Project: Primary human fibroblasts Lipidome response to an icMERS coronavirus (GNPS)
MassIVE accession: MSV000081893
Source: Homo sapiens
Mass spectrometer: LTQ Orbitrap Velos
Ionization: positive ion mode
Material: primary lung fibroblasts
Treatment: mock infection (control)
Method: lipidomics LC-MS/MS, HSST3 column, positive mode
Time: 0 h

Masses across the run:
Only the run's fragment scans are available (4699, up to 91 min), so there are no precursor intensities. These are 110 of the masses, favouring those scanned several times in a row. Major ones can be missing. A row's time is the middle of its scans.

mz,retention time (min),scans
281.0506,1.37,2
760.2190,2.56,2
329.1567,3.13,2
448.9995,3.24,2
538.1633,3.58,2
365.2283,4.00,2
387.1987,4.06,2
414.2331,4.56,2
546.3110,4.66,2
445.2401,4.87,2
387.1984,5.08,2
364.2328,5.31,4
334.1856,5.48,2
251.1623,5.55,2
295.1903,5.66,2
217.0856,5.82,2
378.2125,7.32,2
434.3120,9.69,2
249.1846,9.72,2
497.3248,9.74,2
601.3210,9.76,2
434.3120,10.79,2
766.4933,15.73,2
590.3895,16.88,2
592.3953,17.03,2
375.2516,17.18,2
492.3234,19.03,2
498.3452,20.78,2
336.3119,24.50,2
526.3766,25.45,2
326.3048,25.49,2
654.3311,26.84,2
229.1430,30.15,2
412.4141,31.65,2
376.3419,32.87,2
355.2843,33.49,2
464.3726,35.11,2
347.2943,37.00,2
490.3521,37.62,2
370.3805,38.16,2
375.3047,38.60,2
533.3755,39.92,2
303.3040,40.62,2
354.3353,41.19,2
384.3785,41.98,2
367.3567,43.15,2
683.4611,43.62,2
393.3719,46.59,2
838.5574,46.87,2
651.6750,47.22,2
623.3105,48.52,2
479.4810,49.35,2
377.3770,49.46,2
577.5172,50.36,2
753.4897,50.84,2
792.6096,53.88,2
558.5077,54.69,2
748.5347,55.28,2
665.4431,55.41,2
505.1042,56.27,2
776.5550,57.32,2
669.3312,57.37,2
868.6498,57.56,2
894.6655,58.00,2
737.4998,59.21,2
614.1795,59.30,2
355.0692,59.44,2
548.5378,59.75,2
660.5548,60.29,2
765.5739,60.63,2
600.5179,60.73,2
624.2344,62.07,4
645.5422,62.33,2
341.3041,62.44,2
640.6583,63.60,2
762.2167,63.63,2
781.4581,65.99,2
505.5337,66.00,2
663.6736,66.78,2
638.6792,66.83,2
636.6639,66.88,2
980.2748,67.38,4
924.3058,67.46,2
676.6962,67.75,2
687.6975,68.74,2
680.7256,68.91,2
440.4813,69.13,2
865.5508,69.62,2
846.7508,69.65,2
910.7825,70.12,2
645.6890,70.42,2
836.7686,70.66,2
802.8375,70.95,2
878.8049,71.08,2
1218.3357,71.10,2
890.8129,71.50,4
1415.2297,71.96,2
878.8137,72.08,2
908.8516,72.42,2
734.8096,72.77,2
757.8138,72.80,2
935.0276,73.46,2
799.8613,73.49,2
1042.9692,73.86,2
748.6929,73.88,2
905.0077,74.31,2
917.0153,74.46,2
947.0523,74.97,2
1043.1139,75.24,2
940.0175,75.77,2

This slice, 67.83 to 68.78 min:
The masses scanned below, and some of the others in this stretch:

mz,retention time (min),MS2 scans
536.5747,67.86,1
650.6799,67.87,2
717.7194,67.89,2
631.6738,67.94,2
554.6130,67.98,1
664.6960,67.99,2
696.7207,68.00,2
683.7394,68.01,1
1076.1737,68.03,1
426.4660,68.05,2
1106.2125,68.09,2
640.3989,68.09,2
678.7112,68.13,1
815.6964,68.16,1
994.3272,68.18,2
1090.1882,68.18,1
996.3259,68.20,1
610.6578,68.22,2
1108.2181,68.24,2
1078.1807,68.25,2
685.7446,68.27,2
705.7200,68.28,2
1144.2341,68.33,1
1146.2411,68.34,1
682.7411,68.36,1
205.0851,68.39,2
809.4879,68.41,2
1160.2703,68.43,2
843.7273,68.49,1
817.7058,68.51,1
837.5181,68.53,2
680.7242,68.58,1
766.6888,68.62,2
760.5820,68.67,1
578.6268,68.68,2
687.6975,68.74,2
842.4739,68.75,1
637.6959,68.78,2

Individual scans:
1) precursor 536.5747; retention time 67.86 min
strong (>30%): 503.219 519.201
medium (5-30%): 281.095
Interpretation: Tentative composition C36H74NO+.

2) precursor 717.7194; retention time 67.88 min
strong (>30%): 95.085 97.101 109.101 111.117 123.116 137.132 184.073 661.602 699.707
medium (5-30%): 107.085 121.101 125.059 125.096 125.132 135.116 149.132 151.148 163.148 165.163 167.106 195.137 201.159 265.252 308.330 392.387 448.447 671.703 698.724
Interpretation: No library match. No confident formula. Neutral losses: H2O to 699.707. Fragments with one fitting formula: 165.163 C12H21+, 163.148 C12H19+, 151.148 C11H19+, 149.132 C11H17+, 137.132 C10H17+, 135.116 C10H15+, 125.132 C9H17+, 123.116 C9H15+, 121.101 C9H13+, 111.117 C8H15+, 109.101 C8H13+, 107.085 C8H11+, 97.101 C7H13+, 95.085 C7H11+.

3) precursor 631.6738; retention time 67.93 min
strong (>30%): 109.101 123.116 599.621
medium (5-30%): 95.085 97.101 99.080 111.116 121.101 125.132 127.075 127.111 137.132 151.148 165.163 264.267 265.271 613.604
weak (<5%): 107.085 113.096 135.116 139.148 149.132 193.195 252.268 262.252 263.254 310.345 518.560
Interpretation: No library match. No confident formula. Fragments with one fitting formula: 165.163 C12H21+, 151.148 C11H19+, 137.132 C10H17+, 125.132 C9H17+, 123.116 C9H15+, 121.101 C9H13+, 111.116 C8H15+, 109.101 C8H13+, 97.101 C7H13+, 95.085 C7H11+.

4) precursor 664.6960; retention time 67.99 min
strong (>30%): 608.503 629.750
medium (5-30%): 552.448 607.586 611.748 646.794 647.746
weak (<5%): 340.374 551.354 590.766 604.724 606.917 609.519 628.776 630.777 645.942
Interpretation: Tentative composition C44H90NO2+. This scan alone may not settle the call. Much of the strong signal is not assigned to this ion.

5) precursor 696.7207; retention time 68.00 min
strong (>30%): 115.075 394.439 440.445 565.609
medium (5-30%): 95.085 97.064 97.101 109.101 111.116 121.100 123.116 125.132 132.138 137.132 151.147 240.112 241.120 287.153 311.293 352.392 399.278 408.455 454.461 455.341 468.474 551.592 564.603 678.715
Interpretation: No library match. No confident formula. Fragments with one fitting formula: 151.147 C11H19+, 137.132 C10H17+, 132.138 C7H18NO+, 125.132 C9H17+, 123.116 C9H15+, 121.100 C9H13+, 111.116 C8H15+, 109.101 C8H13+, 97.101 C7H13+, 95.085 C7H11+.

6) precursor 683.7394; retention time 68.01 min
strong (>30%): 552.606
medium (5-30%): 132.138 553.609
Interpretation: Reads as inorganic or metal-containing ion. (p = 0.80)

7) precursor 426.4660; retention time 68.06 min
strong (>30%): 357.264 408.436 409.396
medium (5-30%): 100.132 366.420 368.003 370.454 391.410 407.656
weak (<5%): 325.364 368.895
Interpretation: Tentative composition C28H60NO+. This scan alone may not settle the call. Much of the strong signal is not assigned to this ion.

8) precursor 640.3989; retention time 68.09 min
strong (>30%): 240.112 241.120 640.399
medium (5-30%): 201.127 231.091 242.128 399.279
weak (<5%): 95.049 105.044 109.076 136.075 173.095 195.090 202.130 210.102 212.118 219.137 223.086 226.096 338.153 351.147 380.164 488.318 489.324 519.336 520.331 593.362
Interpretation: [M+H]+ of C42H49N5O; a weak lead is CCCCCCCCCCCCc1ccc(Nc2ccc3ccccc3c2N=Nc2cc(C)c(N=Nc3ccccc3)cc2OC)cc1 or something close to it. (p = 0.52). Likely class: Naphthalenes.
Fragment ions:
- m/z 105.044 C6H5N2+
- m/z 136.075 C8H10NO+
- m/z 201.127 C14H17O+
- m/z 210.102 C13H12N3+
- m/z 212.118 C13H14N3+
- m/z 226.096 C13H12N3O+
- m/z 231.091 C16H11N2+
- m/z 240.112 C14H14N3O+
- m/z 241.120 C14H15N3O+•
- m/z 242.128 C14H16N3O+
- m/z 399.279 C28H35N2+
- m/z 593.362 C41H45N4+ loss of CH5NO
- m/z 640.399 precursor
Possible structures for C42H49N5O [M+H]+ (probability):
- 30% CCCCCCCCCCCCc1ccc(Nc2ccc3ccccc3c2N=Nc2cc(C)c(N=Nc3ccccc3)cc2OC)cc1
- 70% not listed

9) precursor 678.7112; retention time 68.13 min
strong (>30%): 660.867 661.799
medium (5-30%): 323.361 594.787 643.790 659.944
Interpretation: Reads as inorganic or metal-containing ion. This scan alone may not settle the call. (p = 0.78)

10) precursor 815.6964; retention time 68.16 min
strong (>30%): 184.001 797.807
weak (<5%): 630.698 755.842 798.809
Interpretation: A weak lead: SM 42:1;O2, C47H95N2O6P, [M+H]+. This scan alone may not settle the call. (p = 0.70)

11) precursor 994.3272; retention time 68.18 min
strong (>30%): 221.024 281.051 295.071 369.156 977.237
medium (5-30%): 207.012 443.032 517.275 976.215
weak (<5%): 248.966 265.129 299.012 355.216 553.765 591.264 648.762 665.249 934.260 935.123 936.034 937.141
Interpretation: Reads as siloxane background ion. This scan alone may not settle the call. (p = 0.93)

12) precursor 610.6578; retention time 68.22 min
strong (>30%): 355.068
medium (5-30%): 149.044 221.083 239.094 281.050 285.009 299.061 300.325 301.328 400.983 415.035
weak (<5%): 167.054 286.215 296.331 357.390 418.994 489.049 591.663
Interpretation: Reads as siloxane background ion. (p = 0.95)

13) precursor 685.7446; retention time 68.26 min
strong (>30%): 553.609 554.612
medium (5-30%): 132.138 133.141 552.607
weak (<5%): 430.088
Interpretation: Reads as inorganic or metal-containing ion. This scan alone may not settle the call. (p = 0.76)

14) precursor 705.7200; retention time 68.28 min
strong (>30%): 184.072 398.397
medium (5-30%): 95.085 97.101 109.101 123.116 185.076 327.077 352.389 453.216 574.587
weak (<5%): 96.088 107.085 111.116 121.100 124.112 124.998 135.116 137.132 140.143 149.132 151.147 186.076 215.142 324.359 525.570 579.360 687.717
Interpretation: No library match. No confident formula. Fragments with one fitting formula: 123.116 C9H15+, 109.101 C8H13+, 97.101 C7H13+, 95.085 C7H11+.

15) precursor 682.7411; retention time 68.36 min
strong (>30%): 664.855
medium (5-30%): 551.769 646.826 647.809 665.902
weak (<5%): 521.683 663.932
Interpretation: Reads as inorganic or metal-containing ion. This scan alone may not settle the call. (p = 0.77)

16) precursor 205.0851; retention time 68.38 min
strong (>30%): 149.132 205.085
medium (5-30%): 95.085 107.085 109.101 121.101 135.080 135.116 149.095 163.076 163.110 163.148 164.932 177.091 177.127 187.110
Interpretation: Composition C12H13O3+; not identified further.

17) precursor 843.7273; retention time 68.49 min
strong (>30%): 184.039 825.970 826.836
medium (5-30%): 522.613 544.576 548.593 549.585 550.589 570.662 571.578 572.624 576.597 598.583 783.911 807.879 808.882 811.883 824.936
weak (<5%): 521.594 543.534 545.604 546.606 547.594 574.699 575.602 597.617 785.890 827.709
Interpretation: Tentative composition C49H100N2O6P+. This scan alone may not settle the call.

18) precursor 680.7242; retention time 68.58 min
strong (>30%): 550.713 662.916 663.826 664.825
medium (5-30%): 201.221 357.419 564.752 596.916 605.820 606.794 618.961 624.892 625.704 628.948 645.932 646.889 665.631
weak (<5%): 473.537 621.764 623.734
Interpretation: Reads as inorganic or metal-containing ion. This scan alone may not settle the call. (p = 0.62)

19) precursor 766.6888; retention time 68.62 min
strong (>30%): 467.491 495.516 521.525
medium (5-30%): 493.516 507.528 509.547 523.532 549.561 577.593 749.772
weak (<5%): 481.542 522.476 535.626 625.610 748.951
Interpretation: Composition C47H92NO6+; not identified further. This scan alone may not settle the call.

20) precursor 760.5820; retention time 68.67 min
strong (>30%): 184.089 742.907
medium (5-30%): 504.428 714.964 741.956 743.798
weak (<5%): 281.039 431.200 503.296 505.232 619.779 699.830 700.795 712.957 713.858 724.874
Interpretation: Tentative composition C42H83NO8P+. (p = 0.83) Likely class: Glycerophospholipids.

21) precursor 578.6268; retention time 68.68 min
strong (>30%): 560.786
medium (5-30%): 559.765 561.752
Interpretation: Reads as inorganic or metal-containing ion. (p = 0.80)

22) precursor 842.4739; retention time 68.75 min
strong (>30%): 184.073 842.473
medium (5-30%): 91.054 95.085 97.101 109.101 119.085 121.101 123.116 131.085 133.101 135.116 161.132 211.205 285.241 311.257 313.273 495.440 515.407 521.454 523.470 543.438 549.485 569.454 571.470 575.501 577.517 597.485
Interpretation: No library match. No confident formula. Fragments with one fitting formula: 161.132 C12H17+, 135.116 C10H15+, 133.101 C10H13+, 131.085 C10H11+, 123.116 C9H15+, 121.101 C9H13+, 119.085 C9H11+, 109.101 C8H13+, 97.101 C7H13+, 95.085 C7H11+, 91.054 C7H7+.

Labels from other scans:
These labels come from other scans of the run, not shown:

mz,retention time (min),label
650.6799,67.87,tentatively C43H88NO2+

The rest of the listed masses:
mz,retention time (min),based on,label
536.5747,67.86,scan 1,tentatively C36H74NO+
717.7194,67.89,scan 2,not assigned
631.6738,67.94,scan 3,not assigned
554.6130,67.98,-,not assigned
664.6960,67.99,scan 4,tentatively C44H90NO2+ (the spectrum may be mixed)
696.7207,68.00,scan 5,not assigned
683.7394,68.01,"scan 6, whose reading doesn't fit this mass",not assigned
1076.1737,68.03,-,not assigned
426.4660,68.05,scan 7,tentatively C28H60NO+ (the spectrum may be mixed)
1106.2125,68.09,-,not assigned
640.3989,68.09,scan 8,"tentatively CCCCCCCCCCCCc1ccc(Nc2ccc3ccccc3c2N=Nc2cc(C)c(N=Nc3ccccc3)cc2OC)cc1 or an isomer, C42H49N5O [M+H]+, usually a lab contaminant"
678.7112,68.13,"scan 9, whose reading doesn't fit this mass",not assigned
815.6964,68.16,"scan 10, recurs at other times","tentatively SM 42:1;O2, C47H95N2O6P [M+H]+ (perhaps background, or a peak's tail)"
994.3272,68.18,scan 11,probably a siloxane background ion
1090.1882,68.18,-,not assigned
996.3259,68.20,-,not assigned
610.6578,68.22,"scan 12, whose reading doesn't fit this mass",not assigned
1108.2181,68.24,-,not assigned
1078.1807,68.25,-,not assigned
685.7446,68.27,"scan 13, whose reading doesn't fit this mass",not assigned
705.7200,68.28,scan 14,not assigned
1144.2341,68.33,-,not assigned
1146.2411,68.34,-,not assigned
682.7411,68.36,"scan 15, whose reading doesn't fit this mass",not assigned
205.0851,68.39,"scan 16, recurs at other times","probably C12H13O3+ (perhaps background, or a peak's tail)"
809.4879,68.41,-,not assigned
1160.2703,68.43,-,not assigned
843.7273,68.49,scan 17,tentatively C49H100N2O6P+
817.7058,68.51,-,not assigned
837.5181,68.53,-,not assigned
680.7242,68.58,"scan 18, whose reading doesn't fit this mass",not assigned
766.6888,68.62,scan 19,probably C47H92NO6+
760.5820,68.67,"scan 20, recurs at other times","tentatively C42H83NO8P+ (perhaps background, or a peak's tail)"
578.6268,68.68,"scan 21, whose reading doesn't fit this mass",not assigned
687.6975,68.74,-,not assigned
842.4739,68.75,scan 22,not assigned
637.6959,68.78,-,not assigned